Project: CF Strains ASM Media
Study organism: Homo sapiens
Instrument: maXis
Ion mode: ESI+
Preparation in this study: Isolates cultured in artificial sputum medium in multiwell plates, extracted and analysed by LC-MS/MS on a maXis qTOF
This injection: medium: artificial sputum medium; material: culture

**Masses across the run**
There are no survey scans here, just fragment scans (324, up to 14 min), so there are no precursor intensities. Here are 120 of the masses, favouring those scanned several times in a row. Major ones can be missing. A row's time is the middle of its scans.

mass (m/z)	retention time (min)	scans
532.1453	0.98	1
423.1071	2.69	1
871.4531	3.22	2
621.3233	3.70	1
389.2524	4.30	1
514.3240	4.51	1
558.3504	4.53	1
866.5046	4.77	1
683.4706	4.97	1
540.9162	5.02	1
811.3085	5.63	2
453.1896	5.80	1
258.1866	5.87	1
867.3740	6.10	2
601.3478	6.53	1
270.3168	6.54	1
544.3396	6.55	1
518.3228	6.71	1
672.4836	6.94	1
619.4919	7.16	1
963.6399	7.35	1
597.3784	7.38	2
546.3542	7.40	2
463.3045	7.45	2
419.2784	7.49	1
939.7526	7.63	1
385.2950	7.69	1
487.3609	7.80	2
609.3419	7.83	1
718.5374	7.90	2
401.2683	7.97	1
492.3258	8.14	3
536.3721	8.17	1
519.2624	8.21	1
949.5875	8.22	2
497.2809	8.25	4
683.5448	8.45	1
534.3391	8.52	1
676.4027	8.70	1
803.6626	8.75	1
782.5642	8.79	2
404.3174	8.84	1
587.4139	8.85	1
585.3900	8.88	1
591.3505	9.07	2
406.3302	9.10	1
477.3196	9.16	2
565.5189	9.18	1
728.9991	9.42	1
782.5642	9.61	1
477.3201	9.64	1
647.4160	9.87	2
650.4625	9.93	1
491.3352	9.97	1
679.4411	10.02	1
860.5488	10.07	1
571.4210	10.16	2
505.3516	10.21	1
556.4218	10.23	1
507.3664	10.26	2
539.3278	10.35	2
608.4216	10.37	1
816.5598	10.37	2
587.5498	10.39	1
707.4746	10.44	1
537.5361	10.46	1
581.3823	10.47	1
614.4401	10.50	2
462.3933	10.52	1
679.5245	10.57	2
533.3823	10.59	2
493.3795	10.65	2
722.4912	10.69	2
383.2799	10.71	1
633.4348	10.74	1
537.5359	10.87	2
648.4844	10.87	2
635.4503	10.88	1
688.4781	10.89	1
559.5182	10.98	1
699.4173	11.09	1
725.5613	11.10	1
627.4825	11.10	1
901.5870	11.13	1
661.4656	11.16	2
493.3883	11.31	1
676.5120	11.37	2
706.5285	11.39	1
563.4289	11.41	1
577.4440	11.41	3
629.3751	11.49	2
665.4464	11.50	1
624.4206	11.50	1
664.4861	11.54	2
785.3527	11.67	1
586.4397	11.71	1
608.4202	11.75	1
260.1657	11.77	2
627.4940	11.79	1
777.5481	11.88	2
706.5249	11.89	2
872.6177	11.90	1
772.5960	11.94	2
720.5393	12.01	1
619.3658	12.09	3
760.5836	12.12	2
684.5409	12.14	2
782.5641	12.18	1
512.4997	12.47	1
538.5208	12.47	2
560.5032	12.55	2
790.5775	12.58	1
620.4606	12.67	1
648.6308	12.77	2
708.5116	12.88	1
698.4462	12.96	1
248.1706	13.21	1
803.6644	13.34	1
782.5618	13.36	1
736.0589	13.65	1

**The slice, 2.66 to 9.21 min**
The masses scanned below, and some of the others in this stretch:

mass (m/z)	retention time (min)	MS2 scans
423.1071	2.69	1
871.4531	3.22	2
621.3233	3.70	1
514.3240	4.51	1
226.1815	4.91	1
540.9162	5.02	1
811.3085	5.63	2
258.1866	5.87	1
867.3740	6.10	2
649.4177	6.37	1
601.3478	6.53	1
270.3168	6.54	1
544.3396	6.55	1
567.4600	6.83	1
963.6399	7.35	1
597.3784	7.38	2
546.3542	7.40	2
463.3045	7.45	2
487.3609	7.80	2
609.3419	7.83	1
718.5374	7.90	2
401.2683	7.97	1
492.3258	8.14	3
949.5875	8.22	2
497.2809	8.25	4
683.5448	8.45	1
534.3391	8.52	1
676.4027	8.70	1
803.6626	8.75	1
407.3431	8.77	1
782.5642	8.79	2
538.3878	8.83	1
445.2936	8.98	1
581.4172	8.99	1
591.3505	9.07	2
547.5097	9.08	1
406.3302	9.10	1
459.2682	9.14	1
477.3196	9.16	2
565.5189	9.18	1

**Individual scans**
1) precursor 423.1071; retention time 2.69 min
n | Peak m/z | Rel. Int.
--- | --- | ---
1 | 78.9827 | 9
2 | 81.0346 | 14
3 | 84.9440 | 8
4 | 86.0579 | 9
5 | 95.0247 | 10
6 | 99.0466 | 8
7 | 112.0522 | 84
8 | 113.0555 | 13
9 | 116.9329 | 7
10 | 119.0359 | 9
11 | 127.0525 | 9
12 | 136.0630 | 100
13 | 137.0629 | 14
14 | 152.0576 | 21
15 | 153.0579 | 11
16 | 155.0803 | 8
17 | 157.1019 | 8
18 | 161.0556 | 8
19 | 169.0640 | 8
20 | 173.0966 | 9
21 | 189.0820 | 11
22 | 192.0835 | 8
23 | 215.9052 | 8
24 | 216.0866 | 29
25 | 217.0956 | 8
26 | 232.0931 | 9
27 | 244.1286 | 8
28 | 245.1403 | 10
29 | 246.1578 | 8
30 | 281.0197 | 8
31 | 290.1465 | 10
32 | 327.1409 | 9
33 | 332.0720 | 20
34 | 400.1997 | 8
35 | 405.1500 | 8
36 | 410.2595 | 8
Fragments with one fitting formula: 157.1019 C12H13+, 81.0346 C5H5O+. No formula scored well. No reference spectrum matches.

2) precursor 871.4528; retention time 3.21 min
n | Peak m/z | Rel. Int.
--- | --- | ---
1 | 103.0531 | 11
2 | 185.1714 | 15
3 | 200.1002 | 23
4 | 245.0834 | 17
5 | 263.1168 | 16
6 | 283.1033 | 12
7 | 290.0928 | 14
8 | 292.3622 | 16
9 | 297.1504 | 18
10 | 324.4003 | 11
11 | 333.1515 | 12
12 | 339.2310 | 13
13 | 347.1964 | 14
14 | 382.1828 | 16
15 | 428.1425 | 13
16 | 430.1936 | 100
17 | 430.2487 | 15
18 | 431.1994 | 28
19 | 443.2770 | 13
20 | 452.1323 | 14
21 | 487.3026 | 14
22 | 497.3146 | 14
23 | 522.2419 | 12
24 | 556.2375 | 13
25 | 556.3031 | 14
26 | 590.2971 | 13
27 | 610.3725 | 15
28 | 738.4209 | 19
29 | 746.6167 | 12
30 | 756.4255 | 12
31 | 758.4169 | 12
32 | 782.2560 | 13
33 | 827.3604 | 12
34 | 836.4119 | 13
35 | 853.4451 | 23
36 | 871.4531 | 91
Neutral losses: H2O to 853.4451, H2O + NH3 to 836.4119. No formula scored well. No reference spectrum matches.

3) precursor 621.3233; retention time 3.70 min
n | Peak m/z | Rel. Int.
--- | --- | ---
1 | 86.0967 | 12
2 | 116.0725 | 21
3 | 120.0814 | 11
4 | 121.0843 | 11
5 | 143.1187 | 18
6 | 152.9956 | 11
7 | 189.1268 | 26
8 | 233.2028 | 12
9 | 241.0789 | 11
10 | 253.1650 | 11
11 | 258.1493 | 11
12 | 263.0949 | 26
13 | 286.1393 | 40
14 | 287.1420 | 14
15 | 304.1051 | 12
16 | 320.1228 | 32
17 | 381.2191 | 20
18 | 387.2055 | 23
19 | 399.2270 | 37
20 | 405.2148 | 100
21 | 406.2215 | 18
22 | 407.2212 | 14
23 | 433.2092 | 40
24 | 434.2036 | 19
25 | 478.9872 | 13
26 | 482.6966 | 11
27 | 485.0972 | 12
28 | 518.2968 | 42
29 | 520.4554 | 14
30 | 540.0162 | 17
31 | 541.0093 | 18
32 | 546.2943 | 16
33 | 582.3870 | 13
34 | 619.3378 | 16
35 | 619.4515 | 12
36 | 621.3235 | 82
Neutral losses: C2H5NO2 to 546.2943. Fragments with one fitting formula: 120.0814 C8H10N+, 86.0967 C5H12N+. No formula scored well. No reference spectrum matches.

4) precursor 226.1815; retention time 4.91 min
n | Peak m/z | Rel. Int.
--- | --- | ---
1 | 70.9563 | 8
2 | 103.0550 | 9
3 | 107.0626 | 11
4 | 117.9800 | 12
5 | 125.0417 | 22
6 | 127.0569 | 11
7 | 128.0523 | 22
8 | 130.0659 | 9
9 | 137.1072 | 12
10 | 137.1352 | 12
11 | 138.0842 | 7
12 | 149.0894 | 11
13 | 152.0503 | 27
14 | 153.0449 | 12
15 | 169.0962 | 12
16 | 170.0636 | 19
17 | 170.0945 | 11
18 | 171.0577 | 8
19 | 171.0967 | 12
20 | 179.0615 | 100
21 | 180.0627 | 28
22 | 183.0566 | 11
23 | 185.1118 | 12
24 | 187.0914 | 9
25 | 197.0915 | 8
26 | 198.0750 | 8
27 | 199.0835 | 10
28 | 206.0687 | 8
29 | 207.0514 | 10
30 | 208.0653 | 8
No formula scored well. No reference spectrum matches.

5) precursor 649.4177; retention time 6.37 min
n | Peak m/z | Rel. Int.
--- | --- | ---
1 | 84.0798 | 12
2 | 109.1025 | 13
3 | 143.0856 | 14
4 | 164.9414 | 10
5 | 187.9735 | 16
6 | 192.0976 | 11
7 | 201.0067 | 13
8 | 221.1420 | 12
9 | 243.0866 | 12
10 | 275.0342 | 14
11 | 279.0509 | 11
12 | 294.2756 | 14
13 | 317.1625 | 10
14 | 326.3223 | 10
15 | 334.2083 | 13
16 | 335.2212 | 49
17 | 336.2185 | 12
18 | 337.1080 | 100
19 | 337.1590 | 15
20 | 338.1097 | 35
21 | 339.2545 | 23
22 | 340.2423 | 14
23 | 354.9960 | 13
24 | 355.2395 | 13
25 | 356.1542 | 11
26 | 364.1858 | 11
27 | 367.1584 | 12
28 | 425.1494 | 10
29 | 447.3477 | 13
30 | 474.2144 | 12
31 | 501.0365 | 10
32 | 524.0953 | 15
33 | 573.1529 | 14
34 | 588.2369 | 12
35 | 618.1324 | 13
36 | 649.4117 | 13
Fragments with one fitting formula: 143.0856 C11H11+, 109.1025 C8H13+, 84.0798 C5H10N+. No formula scored well. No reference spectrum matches.

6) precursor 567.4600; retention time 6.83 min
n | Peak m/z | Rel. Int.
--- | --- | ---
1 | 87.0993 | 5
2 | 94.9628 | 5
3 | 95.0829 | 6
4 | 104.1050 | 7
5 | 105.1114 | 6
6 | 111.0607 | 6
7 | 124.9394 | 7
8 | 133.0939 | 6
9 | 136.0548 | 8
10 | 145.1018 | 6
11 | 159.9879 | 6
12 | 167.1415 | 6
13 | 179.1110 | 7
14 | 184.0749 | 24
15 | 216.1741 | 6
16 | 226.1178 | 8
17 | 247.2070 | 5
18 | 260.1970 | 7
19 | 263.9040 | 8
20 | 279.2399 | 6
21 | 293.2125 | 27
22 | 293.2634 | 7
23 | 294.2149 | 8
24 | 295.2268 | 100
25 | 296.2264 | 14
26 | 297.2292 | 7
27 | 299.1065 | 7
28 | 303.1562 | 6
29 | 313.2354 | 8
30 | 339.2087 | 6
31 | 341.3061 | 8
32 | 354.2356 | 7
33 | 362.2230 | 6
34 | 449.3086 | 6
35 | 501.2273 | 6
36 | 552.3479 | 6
Fragments with one fitting formula: 145.1018 C11H13+. No formula scored well. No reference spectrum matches.

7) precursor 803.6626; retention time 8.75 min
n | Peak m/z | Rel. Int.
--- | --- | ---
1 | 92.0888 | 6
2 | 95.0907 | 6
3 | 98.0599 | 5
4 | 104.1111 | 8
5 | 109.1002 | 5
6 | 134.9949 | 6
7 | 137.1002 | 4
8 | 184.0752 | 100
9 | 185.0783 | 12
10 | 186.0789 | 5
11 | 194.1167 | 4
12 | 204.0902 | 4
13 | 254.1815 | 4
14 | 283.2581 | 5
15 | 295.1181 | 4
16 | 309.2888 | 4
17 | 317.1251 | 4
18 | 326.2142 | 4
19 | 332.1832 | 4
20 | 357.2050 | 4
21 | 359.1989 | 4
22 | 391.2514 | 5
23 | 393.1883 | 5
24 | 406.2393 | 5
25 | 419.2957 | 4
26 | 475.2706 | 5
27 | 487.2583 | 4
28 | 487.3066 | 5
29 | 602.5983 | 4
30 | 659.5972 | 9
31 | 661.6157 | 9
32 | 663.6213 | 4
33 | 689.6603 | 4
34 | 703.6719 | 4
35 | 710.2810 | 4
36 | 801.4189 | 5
Likely the lipid SM 40:1;O3 (C45H91N2O7P, [M+H]+).

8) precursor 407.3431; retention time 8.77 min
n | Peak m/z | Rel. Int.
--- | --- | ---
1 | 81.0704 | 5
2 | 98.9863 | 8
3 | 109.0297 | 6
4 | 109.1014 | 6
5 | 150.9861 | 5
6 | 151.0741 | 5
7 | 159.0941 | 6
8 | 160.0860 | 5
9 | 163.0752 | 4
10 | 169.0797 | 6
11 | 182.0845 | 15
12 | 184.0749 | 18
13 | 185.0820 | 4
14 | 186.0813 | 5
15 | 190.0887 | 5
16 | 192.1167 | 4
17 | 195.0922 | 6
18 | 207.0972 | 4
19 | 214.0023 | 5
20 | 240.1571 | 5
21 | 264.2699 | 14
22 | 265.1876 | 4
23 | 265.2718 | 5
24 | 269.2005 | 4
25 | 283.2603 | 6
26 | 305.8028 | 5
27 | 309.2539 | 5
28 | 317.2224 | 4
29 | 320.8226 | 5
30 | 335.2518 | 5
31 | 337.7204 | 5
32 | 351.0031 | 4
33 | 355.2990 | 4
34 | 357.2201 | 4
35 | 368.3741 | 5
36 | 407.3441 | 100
Fragments with one fitting formula: 109.1014 C8H13+, 109.0297 C6H5O2+, 81.0704 C6H9+. No formula scored well. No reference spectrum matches.

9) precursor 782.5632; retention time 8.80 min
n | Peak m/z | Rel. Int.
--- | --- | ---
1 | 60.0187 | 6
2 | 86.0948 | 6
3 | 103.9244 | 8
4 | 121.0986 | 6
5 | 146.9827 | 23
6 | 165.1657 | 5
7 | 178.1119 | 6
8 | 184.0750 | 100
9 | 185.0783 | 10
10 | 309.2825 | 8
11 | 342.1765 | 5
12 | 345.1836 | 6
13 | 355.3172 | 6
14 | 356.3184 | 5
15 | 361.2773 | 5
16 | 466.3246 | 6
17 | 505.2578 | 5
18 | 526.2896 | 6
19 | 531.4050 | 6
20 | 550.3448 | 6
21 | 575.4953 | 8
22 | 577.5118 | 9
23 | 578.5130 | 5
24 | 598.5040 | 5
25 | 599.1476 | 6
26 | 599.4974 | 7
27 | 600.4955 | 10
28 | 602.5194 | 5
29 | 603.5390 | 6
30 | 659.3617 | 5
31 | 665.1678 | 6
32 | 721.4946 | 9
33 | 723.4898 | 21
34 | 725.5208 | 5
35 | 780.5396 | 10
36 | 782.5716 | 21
Neutral losses: C3H9N to 723.4898. C44H81NO8P+; most likely C44H80NO8P as [M+H]+. No structure assigned. A better scan would help confirm this.

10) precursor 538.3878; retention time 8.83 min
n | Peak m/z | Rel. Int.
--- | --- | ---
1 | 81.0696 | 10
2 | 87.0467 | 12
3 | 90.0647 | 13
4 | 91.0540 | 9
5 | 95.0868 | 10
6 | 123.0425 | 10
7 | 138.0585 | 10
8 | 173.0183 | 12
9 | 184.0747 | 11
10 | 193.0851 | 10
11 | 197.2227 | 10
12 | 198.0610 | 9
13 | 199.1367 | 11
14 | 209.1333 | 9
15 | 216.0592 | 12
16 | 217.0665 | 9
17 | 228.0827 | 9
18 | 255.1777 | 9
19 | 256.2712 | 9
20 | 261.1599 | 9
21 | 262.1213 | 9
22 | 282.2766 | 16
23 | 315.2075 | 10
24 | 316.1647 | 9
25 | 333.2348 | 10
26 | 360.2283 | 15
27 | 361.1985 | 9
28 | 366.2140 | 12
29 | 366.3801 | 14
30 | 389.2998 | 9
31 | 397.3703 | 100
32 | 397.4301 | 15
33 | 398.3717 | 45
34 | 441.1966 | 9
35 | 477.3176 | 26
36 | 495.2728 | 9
Neutral losses: C2H8NO4P to 397.3703. Tentative composition C27H57NO7P+. Class: Glycerophospholipids.

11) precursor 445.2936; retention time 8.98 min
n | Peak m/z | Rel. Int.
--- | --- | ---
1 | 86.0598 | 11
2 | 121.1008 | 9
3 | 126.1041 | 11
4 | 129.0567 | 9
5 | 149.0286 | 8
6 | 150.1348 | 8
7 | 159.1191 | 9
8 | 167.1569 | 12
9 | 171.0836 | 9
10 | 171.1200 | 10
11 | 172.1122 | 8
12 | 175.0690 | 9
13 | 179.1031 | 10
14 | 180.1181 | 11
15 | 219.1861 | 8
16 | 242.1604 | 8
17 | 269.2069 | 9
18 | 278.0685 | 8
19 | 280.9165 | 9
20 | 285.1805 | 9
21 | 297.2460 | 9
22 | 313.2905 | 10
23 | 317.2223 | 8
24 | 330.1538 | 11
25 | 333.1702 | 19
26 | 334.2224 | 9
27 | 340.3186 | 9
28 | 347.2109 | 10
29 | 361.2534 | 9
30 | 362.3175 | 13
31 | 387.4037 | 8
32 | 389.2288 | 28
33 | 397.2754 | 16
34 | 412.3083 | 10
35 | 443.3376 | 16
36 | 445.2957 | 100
Neutral losses: C4H8 to 389.2288. Tentative composition C25H42NaO5+. Another ion of the same compound would help confirm this.

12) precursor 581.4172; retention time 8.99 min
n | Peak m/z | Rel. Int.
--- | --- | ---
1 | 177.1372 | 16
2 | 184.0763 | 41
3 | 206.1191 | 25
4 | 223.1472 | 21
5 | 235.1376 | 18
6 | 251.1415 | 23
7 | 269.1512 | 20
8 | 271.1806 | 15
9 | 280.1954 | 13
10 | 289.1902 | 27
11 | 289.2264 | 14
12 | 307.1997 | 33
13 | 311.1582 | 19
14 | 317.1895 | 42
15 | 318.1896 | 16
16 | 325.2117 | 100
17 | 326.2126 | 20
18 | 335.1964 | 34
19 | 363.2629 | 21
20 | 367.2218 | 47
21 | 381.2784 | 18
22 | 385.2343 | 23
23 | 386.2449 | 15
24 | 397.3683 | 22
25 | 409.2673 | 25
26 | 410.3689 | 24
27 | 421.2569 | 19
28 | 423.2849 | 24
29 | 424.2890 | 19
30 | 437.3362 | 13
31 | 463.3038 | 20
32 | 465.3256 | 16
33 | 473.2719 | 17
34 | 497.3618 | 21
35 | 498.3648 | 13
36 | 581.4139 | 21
Formula candidates: C32H57N2O7+ 0.24. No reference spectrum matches.

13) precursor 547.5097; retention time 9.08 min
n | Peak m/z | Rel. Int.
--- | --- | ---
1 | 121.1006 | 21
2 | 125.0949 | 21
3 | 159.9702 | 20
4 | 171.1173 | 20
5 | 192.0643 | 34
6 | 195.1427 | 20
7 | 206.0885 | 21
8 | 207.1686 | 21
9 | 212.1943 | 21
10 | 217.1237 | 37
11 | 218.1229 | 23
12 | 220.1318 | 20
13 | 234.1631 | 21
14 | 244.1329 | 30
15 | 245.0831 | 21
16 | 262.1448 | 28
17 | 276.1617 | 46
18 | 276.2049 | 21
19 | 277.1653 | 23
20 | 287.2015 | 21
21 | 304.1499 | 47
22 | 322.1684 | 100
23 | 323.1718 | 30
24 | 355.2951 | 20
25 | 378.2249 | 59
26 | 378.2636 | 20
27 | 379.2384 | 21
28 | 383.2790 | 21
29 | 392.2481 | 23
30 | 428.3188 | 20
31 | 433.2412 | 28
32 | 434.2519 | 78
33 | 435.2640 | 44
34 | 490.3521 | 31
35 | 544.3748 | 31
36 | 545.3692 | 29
Fragments with one fitting formula: 171.1173 C13H15+. No formula scored well. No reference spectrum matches.

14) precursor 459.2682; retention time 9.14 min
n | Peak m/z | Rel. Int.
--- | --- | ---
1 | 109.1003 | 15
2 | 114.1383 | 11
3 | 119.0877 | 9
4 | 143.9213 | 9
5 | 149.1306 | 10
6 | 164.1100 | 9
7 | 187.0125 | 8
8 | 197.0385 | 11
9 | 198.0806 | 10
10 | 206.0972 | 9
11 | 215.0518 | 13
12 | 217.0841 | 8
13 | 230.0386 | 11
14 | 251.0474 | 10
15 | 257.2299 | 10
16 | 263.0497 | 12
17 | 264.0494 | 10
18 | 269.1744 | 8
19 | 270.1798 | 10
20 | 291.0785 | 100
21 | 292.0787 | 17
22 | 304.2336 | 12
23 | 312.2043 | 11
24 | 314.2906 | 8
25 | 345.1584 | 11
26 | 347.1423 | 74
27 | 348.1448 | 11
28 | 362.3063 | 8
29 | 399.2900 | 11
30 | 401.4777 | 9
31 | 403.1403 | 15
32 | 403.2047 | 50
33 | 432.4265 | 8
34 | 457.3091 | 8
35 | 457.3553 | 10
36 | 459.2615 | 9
Neutral losses: C4H8 to 403.2047. Formula candidates: C20H40N2NaO8+ 0.10. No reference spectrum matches.

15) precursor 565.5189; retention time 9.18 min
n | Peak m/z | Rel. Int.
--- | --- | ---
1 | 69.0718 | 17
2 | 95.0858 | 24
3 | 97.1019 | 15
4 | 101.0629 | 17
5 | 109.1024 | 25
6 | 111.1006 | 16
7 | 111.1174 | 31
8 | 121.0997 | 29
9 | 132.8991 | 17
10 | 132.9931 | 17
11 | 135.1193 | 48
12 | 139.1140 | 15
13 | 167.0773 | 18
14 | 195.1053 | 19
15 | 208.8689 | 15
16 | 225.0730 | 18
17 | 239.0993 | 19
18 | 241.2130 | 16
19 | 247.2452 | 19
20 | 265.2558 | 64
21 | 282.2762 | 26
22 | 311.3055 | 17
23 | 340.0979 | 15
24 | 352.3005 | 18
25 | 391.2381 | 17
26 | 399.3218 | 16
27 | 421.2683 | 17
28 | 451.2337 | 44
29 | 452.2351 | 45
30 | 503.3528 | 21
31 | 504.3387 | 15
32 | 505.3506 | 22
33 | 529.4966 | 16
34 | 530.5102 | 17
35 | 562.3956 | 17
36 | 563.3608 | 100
Neutral losses: 2 H2O to 529.4966. Tentative composition C36H69O4+. Some main peaks are unassigned, so the spectrum may be mixed.

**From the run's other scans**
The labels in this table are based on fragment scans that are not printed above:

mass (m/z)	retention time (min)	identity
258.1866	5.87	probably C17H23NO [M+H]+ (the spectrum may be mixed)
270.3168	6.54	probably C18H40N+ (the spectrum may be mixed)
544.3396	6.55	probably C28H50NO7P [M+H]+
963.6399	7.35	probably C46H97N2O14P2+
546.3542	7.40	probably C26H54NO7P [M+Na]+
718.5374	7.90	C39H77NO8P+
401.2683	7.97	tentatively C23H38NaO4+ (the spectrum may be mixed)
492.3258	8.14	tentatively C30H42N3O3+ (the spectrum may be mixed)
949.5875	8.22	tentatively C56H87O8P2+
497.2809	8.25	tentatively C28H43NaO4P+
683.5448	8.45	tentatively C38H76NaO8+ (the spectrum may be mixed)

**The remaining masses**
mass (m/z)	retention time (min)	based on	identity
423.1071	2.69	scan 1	no label
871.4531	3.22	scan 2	no label
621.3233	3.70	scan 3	no label
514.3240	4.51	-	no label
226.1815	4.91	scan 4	no label
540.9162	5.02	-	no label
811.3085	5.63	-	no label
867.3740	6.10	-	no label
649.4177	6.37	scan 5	no label
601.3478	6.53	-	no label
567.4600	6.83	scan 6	no label
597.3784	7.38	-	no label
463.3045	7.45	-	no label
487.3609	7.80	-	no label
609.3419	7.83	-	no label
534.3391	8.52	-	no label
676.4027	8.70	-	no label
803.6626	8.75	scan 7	likely SM 40:1;O3, C45H91N2O7P [M+H]+
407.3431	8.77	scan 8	no label
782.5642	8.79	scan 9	probably C44H80NO8P [M+H]+
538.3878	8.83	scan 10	tentatively C27H57NO7P+
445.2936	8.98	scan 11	tentatively C25H42NaO5+
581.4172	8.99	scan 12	no label
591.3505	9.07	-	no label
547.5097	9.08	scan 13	no label
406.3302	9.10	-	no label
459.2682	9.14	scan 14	no label
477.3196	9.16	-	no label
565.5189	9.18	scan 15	tentatively C36H69O4+ (the spectrum may be mixed)